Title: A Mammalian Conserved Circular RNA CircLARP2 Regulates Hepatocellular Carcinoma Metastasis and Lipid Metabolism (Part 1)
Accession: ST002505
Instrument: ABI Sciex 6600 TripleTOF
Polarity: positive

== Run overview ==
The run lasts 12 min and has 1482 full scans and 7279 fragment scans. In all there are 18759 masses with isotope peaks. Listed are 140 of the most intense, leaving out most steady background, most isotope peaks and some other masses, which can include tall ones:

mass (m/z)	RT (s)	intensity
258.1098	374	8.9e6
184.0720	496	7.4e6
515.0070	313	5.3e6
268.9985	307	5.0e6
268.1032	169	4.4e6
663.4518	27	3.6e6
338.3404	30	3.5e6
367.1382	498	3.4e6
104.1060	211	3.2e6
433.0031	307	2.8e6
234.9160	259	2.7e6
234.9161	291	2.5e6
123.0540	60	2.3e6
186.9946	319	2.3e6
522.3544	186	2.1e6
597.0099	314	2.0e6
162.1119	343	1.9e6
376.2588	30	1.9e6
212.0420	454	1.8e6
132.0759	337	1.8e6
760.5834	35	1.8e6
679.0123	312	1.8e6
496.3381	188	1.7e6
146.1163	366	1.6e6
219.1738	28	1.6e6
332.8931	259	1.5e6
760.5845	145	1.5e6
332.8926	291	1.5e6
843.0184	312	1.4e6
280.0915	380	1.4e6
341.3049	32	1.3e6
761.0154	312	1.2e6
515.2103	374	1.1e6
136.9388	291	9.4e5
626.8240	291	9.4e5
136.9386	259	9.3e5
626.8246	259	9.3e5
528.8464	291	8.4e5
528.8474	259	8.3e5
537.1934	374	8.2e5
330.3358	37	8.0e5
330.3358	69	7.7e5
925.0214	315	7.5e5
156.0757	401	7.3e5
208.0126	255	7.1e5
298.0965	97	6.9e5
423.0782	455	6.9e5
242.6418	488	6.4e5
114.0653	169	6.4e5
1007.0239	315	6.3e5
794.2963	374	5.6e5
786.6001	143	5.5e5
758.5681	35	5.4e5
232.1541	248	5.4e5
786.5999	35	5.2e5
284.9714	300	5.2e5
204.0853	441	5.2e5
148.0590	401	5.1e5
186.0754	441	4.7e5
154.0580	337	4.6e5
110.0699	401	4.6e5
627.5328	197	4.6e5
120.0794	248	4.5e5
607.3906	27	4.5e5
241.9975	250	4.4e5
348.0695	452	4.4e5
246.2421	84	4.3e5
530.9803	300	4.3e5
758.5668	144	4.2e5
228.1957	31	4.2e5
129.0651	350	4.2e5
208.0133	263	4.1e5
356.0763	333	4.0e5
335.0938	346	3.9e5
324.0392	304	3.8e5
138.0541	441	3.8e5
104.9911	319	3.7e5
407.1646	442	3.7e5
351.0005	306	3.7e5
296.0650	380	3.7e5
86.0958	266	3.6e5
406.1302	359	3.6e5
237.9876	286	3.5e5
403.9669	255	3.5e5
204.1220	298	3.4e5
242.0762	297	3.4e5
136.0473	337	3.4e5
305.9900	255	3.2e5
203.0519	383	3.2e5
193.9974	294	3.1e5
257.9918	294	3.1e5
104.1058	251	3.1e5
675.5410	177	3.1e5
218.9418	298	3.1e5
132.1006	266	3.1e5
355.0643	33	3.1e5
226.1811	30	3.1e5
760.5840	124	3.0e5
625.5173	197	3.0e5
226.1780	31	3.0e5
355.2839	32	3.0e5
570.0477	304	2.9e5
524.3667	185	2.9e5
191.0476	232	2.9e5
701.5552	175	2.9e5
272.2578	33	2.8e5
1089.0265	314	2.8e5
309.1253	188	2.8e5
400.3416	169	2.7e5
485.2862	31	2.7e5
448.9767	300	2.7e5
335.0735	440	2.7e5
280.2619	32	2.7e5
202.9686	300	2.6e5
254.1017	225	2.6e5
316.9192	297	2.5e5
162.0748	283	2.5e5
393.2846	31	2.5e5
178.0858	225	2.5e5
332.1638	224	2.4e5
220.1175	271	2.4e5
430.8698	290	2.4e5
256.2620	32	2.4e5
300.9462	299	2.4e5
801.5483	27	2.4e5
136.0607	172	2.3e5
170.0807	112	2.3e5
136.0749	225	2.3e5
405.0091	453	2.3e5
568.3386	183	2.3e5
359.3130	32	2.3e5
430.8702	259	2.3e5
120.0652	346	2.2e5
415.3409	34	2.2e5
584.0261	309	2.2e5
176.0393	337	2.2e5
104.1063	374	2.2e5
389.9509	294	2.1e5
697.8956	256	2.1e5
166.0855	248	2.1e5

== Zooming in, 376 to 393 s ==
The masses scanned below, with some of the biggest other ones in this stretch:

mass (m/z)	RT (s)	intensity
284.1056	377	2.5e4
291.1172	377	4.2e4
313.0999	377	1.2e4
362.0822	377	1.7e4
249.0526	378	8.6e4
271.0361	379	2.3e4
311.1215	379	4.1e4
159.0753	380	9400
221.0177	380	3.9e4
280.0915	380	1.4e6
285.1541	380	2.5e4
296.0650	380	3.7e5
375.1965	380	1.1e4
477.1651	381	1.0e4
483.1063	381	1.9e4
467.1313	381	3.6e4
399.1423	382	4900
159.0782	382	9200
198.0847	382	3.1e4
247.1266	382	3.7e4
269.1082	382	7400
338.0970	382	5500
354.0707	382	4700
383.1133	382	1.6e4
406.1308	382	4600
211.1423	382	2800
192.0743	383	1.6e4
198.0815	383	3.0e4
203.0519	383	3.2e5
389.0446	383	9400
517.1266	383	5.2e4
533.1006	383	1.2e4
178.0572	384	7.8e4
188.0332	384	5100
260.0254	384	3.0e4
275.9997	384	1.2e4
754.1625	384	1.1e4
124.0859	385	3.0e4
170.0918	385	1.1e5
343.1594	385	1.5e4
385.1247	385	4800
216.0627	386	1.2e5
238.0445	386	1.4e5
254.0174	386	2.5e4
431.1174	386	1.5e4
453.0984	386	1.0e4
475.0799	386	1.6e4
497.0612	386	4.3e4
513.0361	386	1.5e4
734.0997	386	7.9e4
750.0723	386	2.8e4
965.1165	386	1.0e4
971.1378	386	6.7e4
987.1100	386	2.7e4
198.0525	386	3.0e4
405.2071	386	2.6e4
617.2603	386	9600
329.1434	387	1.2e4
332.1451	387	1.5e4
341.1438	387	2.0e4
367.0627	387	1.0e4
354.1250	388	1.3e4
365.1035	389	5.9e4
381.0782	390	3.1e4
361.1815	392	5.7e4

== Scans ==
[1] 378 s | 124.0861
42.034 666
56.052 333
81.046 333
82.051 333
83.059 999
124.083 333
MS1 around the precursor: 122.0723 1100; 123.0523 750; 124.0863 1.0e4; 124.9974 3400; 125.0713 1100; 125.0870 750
Ion formula C6H10N3+; adduct and structure open. May be an in-source fragment.
Annotated peaks:
- 42.034 = C2H4N+ (loss of C4H6N2)
- 81.046 = C4H5N2+ (loss of C2H5N)
- 83.059 = C4H7N2+ (loss of C2H3N)

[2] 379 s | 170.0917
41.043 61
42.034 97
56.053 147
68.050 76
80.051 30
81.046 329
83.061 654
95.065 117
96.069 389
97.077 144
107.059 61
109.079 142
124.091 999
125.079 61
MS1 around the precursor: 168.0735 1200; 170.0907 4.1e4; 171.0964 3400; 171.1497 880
C7H12N3O2+; most likely C7H11N3O2 as [M+H]+. No structure assigned. Likely class: Carboxylic acids and derivatives. This scan alone may not settle the call.
Chance of each structure for C7H11N3O2 [M+H]+:
- 8% 3-methylhistidine, Cn1cncc1CC(N)C(=O)O
- 7% 1-Methyl-L-histidine, Cn1cnc(CC(N)C(=O)O)c1
- 4% N-Methylhistidine, CNC(Cc1cnc[nH]1)C(=O)O
- 81% other
Annotated peaks:
- 42.034 = C2H4N+ (loss of C5H8N2O2)
- 68.050 = C4H6N+ (loss of C3H6N2O2)
- 81.046 = C4H5N2+ (loss of C3H7NO2)
- 83.061 = C4H7N2+ (loss of C3H5NO2)
- 97.077 = C5H9N2+ (loss of C2H3NO2)

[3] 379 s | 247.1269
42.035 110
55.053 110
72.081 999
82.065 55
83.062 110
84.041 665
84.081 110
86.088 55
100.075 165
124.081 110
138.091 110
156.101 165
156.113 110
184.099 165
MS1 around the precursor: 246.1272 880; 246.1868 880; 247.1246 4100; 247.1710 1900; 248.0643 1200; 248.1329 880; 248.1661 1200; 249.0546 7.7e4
Tentatively Val-Glu, CC(C)C(N)C(=O)NC(CCC(=O)O)C(=O)O or a related isomer (C10H18N2O5, [M+H]+). Likely class: Carboxylic acids and derivatives.
Chance of each structure for C10H18N2O5 [M+H]+:
- 18% Val-Glu, CC(C)C(N)C(=O)NC(CCC(=O)O)C(=O)O
- 8% gamma-glutamylvaline, CC(C)C(NC(=O)CCC(N)C(=O)O)C(=O)O
- 74% other
Annotated peaks:
- 55.053 = C4H7+ (loss of C6H12N2O5)
- 72.081 = C4H10N+ (loss of C6H9NO5)
- 82.065 = C5H8N+ (loss of C5H11NO5)
- 84.081 = C5H10N+ (loss of C5H9NO5)
- 100.075 = C5H10NO+ (loss of C5H9NO4)
- 138.091 = C8H12NO+ (loss of C2H7NO4)
- 156.101 = C8H14NO2+ (loss of C2H5NO3)

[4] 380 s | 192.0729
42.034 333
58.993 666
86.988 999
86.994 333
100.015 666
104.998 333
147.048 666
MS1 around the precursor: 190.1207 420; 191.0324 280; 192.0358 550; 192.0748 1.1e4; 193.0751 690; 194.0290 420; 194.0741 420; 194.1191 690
Comes out with scan 2, and together they fit one molecule, C7H11N3O2, as [M+H]+ there and [M+Na]+ here. That would make the ion C7H11N3NaO2+.

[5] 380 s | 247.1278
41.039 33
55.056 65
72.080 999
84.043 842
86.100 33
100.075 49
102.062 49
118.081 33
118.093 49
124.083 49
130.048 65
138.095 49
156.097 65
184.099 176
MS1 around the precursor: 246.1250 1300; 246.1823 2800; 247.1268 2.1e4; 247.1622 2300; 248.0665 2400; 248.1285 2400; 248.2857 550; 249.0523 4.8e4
[M+H]+ of C10H18N2O5; best candidate, uncertain: gamma-glutamylvaline, CC(C)C(NC(=O)CCC(N)C(=O)O)C(=O)O. Likely class: Carboxylic acids and derivatives. This scan alone may not settle the call.
Chance of each structure for C10H18N2O5 [M+H]+:
- 65% gamma-glutamylvaline, CC(C)C(NC(=O)CCC(N)C(=O)O)C(=O)O
- 4% 2-amino-5-[[(1S)-1-carboxybutyl]amino]-5-oxopentanoic acid, CCCC(NC(=O)CCC(N)C(=O)O)C(=O)O
- 31% other
Annotated peaks:
- 72.080 = C4H10N+ (loss of C6H9NO5)
- 84.043 = C4H6NO+ (loss of C6H13NO4)
- 100.075 = C5H10NO+ (loss of C5H9NO4)

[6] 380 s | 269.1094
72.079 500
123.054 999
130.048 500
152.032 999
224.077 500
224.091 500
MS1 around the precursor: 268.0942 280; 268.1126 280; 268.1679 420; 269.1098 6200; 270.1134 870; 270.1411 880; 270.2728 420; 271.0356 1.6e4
Elutes with scan 3, and the two masses fit one molecule, C10H18N2O5, as [M+H]+ there and [M+Na]+ here. From this scan alone: [M+Na]+ of C10H18N2O5; best candidate, uncertain: gamma-glutamylvaline, CC(C)C(NC(=O)CCC(N)C(=O)O)C(=O)O. Likely class: Carboxylic acids and derivatives. This ion alone may not settle the call.
Annotated peaks:
- 123.054 = C4H8N2NaO+ (loss of C6H10O4)
- 130.048 = C3H9NNaO3+ (loss of C7H9NO2)
- 152.032 = C5H7NNaO3+ (loss of C5H11NO2)

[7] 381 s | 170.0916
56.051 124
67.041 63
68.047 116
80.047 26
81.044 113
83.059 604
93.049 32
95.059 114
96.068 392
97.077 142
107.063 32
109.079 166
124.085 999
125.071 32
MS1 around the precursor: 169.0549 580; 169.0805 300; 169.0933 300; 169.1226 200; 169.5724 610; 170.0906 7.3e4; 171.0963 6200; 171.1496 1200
[M+H]+ of C7H11N3O2, probably 1-Methyl-L-histidine, Cn1cnc(CC(N)C(=O)O)c1.

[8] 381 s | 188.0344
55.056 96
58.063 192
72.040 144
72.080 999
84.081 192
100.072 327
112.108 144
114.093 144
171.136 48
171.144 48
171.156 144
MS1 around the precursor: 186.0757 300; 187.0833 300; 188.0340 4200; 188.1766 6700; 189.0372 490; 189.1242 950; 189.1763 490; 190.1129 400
[M+Na]+ of C5H11NO3S; best candidate, uncertain: Methionine sulfoxide, C[S+]([O-])CCC(N)C(=O)O. The call may need more than this one scan. The spectrum may be mixed.
Chance of each structure for C5H11NO3S [M+Na]+:
- 57% Methionine sulfoxide, C[S+]([O-])CCC(N)C(=O)O
- 43% other
Annotated peaks:
- 72.080 = C4H10N+ (loss of CHNaO3S)
- 84.081 = C5H10N+ (loss of HNaO3S)

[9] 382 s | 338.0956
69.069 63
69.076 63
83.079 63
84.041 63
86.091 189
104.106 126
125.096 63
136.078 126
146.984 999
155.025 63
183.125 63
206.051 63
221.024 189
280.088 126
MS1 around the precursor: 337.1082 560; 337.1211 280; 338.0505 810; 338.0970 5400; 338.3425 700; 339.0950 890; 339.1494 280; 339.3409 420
Low-mass fragments fit 104.106 C5H14NO+, 69.069 C5H9+. Formula: undetermined. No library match.

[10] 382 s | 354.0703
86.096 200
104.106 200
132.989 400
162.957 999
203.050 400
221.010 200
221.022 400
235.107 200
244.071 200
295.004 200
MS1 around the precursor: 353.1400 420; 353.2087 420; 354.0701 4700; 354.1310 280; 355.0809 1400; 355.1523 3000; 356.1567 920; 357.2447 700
Low-mass fragments fit 104.106 C5H14NO+, 86.096 C5H12N+. Formula: undetermined. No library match.

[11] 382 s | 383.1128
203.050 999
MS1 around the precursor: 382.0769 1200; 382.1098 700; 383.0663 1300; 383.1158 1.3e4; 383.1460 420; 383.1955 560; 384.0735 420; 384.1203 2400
Tentative composition C12H24NaO12+. This ion alone may not settle the call. Much of the strong signal is not assigned to this ion.

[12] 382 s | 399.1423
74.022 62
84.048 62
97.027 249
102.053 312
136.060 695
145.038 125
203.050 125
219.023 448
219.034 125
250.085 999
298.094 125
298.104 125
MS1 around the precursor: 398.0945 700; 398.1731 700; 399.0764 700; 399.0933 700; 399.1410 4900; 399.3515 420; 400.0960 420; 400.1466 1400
Tentative composition C15H23N6O5S+. Likely class: 5'-deoxyribonucleosides.
Annotated peaks:
- 136.060 = C4H10NO4+
- 219.023 = C10H7N2O2S+ (loss of C5H16N4O3)
- 250.085 = C8H16N3O4S+ (loss of C7H7N3O)

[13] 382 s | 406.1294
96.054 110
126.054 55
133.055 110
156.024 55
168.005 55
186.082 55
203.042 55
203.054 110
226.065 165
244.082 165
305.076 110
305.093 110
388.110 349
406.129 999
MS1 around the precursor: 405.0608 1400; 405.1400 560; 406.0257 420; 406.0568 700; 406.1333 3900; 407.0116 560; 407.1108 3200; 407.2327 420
Ion formula C14H25NNaO11+; adduct and structure open. Likely class: Organooxygen compounds. This scan alone may not settle the call.
Annotated peaks:
- 203.054 = C8H11O6+
- 244.082 = C10H14NO6+
- 406.129 = C14H25NNaO11+ (precursor)

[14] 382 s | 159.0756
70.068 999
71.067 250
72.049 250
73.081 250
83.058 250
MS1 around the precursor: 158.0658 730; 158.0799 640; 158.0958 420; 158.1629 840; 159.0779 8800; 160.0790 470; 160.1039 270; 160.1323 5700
Tentative composition C6H11N2O3+. This ion alone may not settle the call. Much of the strong signal is not assigned to this ion.

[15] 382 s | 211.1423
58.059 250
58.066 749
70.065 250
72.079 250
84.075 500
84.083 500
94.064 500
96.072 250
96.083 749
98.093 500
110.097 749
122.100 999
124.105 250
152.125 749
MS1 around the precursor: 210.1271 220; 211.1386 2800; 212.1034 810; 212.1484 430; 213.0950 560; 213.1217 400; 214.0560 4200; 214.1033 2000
Tentative composition C11H19N2O2+. The call may need more than this one scan. Much of the strong signal is not assigned to this ion.

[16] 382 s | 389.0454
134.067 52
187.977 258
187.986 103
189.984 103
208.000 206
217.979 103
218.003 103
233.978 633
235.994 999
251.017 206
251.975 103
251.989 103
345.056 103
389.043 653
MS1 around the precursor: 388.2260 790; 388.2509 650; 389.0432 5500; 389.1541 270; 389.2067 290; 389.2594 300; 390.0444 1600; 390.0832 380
Precursor loses CO2 to 345.056. Formula: undetermined. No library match.

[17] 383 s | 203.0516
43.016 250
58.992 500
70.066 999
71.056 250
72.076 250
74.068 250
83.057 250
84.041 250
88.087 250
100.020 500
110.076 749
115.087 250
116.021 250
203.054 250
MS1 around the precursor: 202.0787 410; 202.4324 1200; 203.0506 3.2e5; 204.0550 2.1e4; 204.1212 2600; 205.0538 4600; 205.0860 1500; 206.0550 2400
Formula: undetermined. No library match.

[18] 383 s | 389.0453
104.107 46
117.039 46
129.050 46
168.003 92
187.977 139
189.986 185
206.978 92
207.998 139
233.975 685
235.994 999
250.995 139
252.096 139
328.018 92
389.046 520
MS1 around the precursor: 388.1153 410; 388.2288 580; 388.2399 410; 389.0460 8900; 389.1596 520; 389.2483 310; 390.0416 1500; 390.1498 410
Formula: undetermined. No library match.

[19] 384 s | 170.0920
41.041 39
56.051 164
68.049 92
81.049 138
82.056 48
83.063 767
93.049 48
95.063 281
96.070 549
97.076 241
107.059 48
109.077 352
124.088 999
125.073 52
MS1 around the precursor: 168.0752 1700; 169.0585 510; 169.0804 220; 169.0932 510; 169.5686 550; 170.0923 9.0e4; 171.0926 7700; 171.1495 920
Ion formula C7H12N3O2+; adduct and structure open. This scan alone may not settle the call. Much of the strong signal is not assigned to this ion.

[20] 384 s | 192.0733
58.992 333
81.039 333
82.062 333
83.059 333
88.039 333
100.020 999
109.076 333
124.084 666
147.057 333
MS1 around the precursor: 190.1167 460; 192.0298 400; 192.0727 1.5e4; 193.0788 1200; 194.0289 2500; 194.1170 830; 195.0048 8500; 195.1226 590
Comes out with scan 7, and together they fit one molecule, C7H11N3O2, as [M+H]+ there and [M+Na]+ here. So this ion is probably C7H11N3NaO2+.

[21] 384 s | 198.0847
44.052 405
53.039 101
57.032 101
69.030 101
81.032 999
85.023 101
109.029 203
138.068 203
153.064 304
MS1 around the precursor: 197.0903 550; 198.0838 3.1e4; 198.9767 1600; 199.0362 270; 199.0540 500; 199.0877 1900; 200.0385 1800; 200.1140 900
[M+Na]+ of C6H13N3O3, probably Citrulline, NC(=O)NCCCC(N)C(=O)O. Likely class: Carboxylic acids and derivatives. This ion alone may not settle the call.
Annotated peaks:
- 53.039 = C4H5+ (loss of C2H8N3NaO3)
- 81.032 = C3H6NaO+ (loss of C3H7N3O2)
- 153.064 = C5H10N2NaO2+ (loss of CH3NO)

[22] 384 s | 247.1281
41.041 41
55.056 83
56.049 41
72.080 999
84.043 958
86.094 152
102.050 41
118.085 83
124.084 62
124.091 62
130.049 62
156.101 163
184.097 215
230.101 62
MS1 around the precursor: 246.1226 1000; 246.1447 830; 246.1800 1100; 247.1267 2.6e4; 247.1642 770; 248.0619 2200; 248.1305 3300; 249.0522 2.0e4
[M+H]+ of C10H18N2O5; best candidate, uncertain: gamma-glutamylvaline, CC(C)C(NC(=O)CCC(N)C(=O)O)C(=O)O. Likely class: Carboxylic acids and derivatives.
Chance of each structure for C10H18N2O5 [M+H]+:
- 69% gamma-glutamylvaline, CC(C)C(NC(=O)CCC(N)C(=O)O)C(=O)O
- 4% 2-amino-5-[[(1S)-1-carboxybutyl]amino]-5-oxopentanoic acid, CCCC(NC(=O)CCC(N)C(=O)O)C(=O)O
- 27% other
Annotated peaks:
- 56.049 = C3H6N+ (loss of C7H13NO5)
- 72.080 = C4H10N+ (loss of C6H9NO5)
- 84.043 = C4H6NO+ (loss of C6H13NO4)
- 118.085 = C5H12NO2+ (loss of C5H7NO3)
- 130.049 = C5H8NO3+ (loss of C5H11NO2)
- 156.101 = C8H14NO2+ (loss of C2H5NO3)
- 184.097 = C9H14NO3+ (loss of CH5NO2)
- 230.101 = C10H16NO5+ (loss of NH3)

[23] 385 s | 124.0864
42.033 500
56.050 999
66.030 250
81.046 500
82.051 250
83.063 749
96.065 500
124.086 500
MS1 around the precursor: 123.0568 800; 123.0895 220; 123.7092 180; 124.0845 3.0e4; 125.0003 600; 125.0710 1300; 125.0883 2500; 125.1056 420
Ion formula C6H10N3+; adduct and structure open. This scan alone may not settle the call.
Annotated peaks:
- 42.033 = C2H4N+ (loss of C4H6N2)
- 56.050 = C3H6N+ (loss of C3H4N2)
- 81.046 = C4H5N2+ (loss of C2H5N)
- 124.086 = C6H10N3+ (precursor)

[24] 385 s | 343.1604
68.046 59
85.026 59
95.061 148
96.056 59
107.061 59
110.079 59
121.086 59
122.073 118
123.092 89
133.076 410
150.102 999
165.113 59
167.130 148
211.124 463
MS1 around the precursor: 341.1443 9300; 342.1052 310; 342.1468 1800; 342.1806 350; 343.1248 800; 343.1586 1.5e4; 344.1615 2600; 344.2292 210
Precursor loses C6H8O6 to 167.130. Low-mass fragments fit 123.092 C7H11N2+, 95.061 C5H7N2+. Formula: undetermined. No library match.

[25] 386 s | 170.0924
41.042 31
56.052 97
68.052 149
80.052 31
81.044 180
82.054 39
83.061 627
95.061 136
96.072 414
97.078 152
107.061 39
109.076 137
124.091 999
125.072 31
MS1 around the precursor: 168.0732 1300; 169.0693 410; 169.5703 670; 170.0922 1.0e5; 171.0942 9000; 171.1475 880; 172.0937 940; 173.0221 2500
Ion formula C7H12N3O2+; adduct and structure open. This scan alone may not settle the call.

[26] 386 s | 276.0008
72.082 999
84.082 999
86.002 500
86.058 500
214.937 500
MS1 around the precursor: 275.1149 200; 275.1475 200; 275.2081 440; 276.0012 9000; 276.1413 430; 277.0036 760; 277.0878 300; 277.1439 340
Ion formula C5H13KNNaO6P+; adduct and structure open. This ion alone may not settle the call.
Annotated peaks:
- 72.082 = C4H10N+
- 84.082 = C5H10N+

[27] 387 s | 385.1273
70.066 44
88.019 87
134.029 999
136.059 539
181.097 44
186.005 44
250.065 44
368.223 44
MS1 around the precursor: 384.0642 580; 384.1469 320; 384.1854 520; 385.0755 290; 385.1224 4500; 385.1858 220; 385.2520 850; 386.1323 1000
[M+H]+ of C14H20N6O5S: S-adenosylhomocysteine, Nc1ncnc2c1ncn2C1OC(CSCCC(N)C(=O)O)C(O)C1O. Likely class: 5'-deoxyribonucleosides.
Chance of each structure for C14H20N6O5S [M+H]+:
- 90% S-adenosylhomocysteine, Nc1ncnc2c1ncn2C1OC(CSCCC(N)C(=O)O)C(O)C1O
- 10% other
Annotated peaks:
- 70.066 = C4H8N+
- 181.097 = C9H13N2O2+
- 250.065 = C11H12N3O2S+ (loss of C3H9N3O3)

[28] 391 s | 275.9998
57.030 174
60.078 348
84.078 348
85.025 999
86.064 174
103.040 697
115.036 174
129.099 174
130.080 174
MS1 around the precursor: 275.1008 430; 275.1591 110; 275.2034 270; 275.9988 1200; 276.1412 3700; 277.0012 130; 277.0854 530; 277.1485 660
Tentative composition C5H13KNNaO6P+. This ion alone may not settle the call. The spectrum may be mixed.
Annotated peaks:
- 85.025 = C2H6NaO2+ (loss of C3H7KNO4P)
- 115.036 = C3H8NaO3+ (loss of C2H5KNO3P)

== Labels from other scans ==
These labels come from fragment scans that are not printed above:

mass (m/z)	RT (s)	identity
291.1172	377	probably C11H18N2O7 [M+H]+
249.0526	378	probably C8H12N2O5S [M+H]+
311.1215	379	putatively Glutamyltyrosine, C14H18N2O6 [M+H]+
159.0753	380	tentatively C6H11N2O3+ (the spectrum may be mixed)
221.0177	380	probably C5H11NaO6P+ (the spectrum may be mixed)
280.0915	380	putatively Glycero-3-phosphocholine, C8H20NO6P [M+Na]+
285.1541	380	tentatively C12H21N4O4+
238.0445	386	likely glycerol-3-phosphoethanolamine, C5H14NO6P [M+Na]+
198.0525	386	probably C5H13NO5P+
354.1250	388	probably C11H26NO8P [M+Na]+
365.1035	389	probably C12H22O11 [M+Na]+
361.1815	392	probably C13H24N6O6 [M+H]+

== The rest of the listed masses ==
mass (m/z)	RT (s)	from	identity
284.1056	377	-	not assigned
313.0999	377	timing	probably [M+Na]+ of the molecule that gives 291.1172 (C11H18N2O7)
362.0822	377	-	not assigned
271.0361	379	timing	probably [M+Na]+ of the molecule that gives 249.0526 (C8H12N2O5S)
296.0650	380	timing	probably [M+K]+ of the molecule that gives 280.0915 (putatively Glycero-3-phosphocholine)
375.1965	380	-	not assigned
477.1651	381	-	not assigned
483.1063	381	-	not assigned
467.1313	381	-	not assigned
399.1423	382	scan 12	tentatively C15H23N6O5S+
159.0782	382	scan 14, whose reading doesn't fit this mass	not assigned
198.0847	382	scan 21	likely Citrulline, C6H13N3O3 [M+Na]+
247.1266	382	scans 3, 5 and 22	tentatively Val-Glu or an isomer, C10H18N2O5 [M+H]+
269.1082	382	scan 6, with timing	tentatively gamma-glutamylvaline, C10H18N2O5 [M+Na]+, though it may just be [M+Na]+ of the molecule that gives 247.1266 (tentatively Val-Glu or an isomer)
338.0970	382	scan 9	not assigned
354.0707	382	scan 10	not assigned
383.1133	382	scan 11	tentatively C12H24NaO12+ (the spectrum may be mixed)
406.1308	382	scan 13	probably C14H25NNaO11+
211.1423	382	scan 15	tentatively C11H19N2O2+ (the spectrum may be mixed)
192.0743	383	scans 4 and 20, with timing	probably [M+Na]+ of the molecule that gives 170.0918 (likely 1-Methyl-L-histidine)
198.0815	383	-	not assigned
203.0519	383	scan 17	not assigned
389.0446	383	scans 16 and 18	not assigned
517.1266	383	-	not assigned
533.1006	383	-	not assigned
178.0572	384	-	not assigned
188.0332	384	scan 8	tentatively Methionine sulfoxide, C5H11NO3S [M+Na]+ (the spectrum may be mixed)
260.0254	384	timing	probably [M+2Na-H]+ of the molecule that gives 238.0445 (likely glycerol-3-phosphoethanolamine)
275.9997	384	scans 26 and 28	probably C5H13KNNaO6P+
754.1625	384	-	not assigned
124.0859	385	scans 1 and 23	C6H10N3+
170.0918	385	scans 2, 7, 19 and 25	likely 1-Methyl-L-histidine, C7H11N3O2 [M+H]+
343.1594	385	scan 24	not assigned
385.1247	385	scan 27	S-adenosylhomocysteine, C14H20N6O5S [M+H]+
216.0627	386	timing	probably [M+H]+ of the molecule that gives 238.0445 (likely glycerol-3-phosphoethanolamine)
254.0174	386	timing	probably [M+K]+ of the molecule that gives 238.0445 (likely glycerol-3-phosphoethanolamine)
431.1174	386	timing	probably [2M+H]+ of the molecule that gives 238.0445 (likely glycerol-3-phosphoethanolamine)
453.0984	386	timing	probably [2M+Na]+ of the molecule that gives 238.0445 (likely glycerol-3-phosphoethanolamine)
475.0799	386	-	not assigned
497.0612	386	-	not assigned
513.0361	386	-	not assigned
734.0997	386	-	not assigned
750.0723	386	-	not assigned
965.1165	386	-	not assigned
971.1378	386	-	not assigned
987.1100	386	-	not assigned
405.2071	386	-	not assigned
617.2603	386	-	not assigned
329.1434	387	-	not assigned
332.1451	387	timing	probably [M+H]+ of the molecule that gives 354.1250 (C11H26NO8P)
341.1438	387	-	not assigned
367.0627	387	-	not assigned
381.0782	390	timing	probably [M+K]+ of the molecule that gives 365.1035 (C12H22O11)

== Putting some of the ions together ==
- At 377 s, 2 masses probably come from one molecule, C11H18N2O7: 291.1172 [M+H]+ and 313.0999 [M+Na]+.
- At 378 s, 2 masses probably come from one molecule, C8H12N2O5S: 249.0526 [M+H]+ and 271.0361 [M+Na]+.
- At 380 s, 2 masses probably come from one molecule, putatively Glycero-3-phosphocholine (C8H20NO6P): 280.0915 [M+Na]+ and 296.0650 [M+K]+.
- At 385 s, 2 masses probably come from one molecule, likely 1-Methyl-L-histidine (C7H11N3O2): 170.0918 [M+H]+ and 192.0743 [M+Na]+.
- At 386 s, 6 masses probably come from one molecule, likely glycerol-3-phosphoethanolamine (C5H14NO6P): 238.0445 [M+Na]+, 216.0627 [M+H]+, 254.0174 [M+K]+, 260.0254 [M+2Na-H]+, 431.1174 [2M+H]+ and 453.0984 [2M+Na]+.
- At 388 s, 2 masses probably come from one molecule, C11H26NO8P: 354.1250 [M+Na]+ and 332.1451 [M+H]+.
- At 389 s, 2 masses probably come from one molecule, C12H22O11: 365.1035 [M+Na]+ and 381.0782 [M+K]+.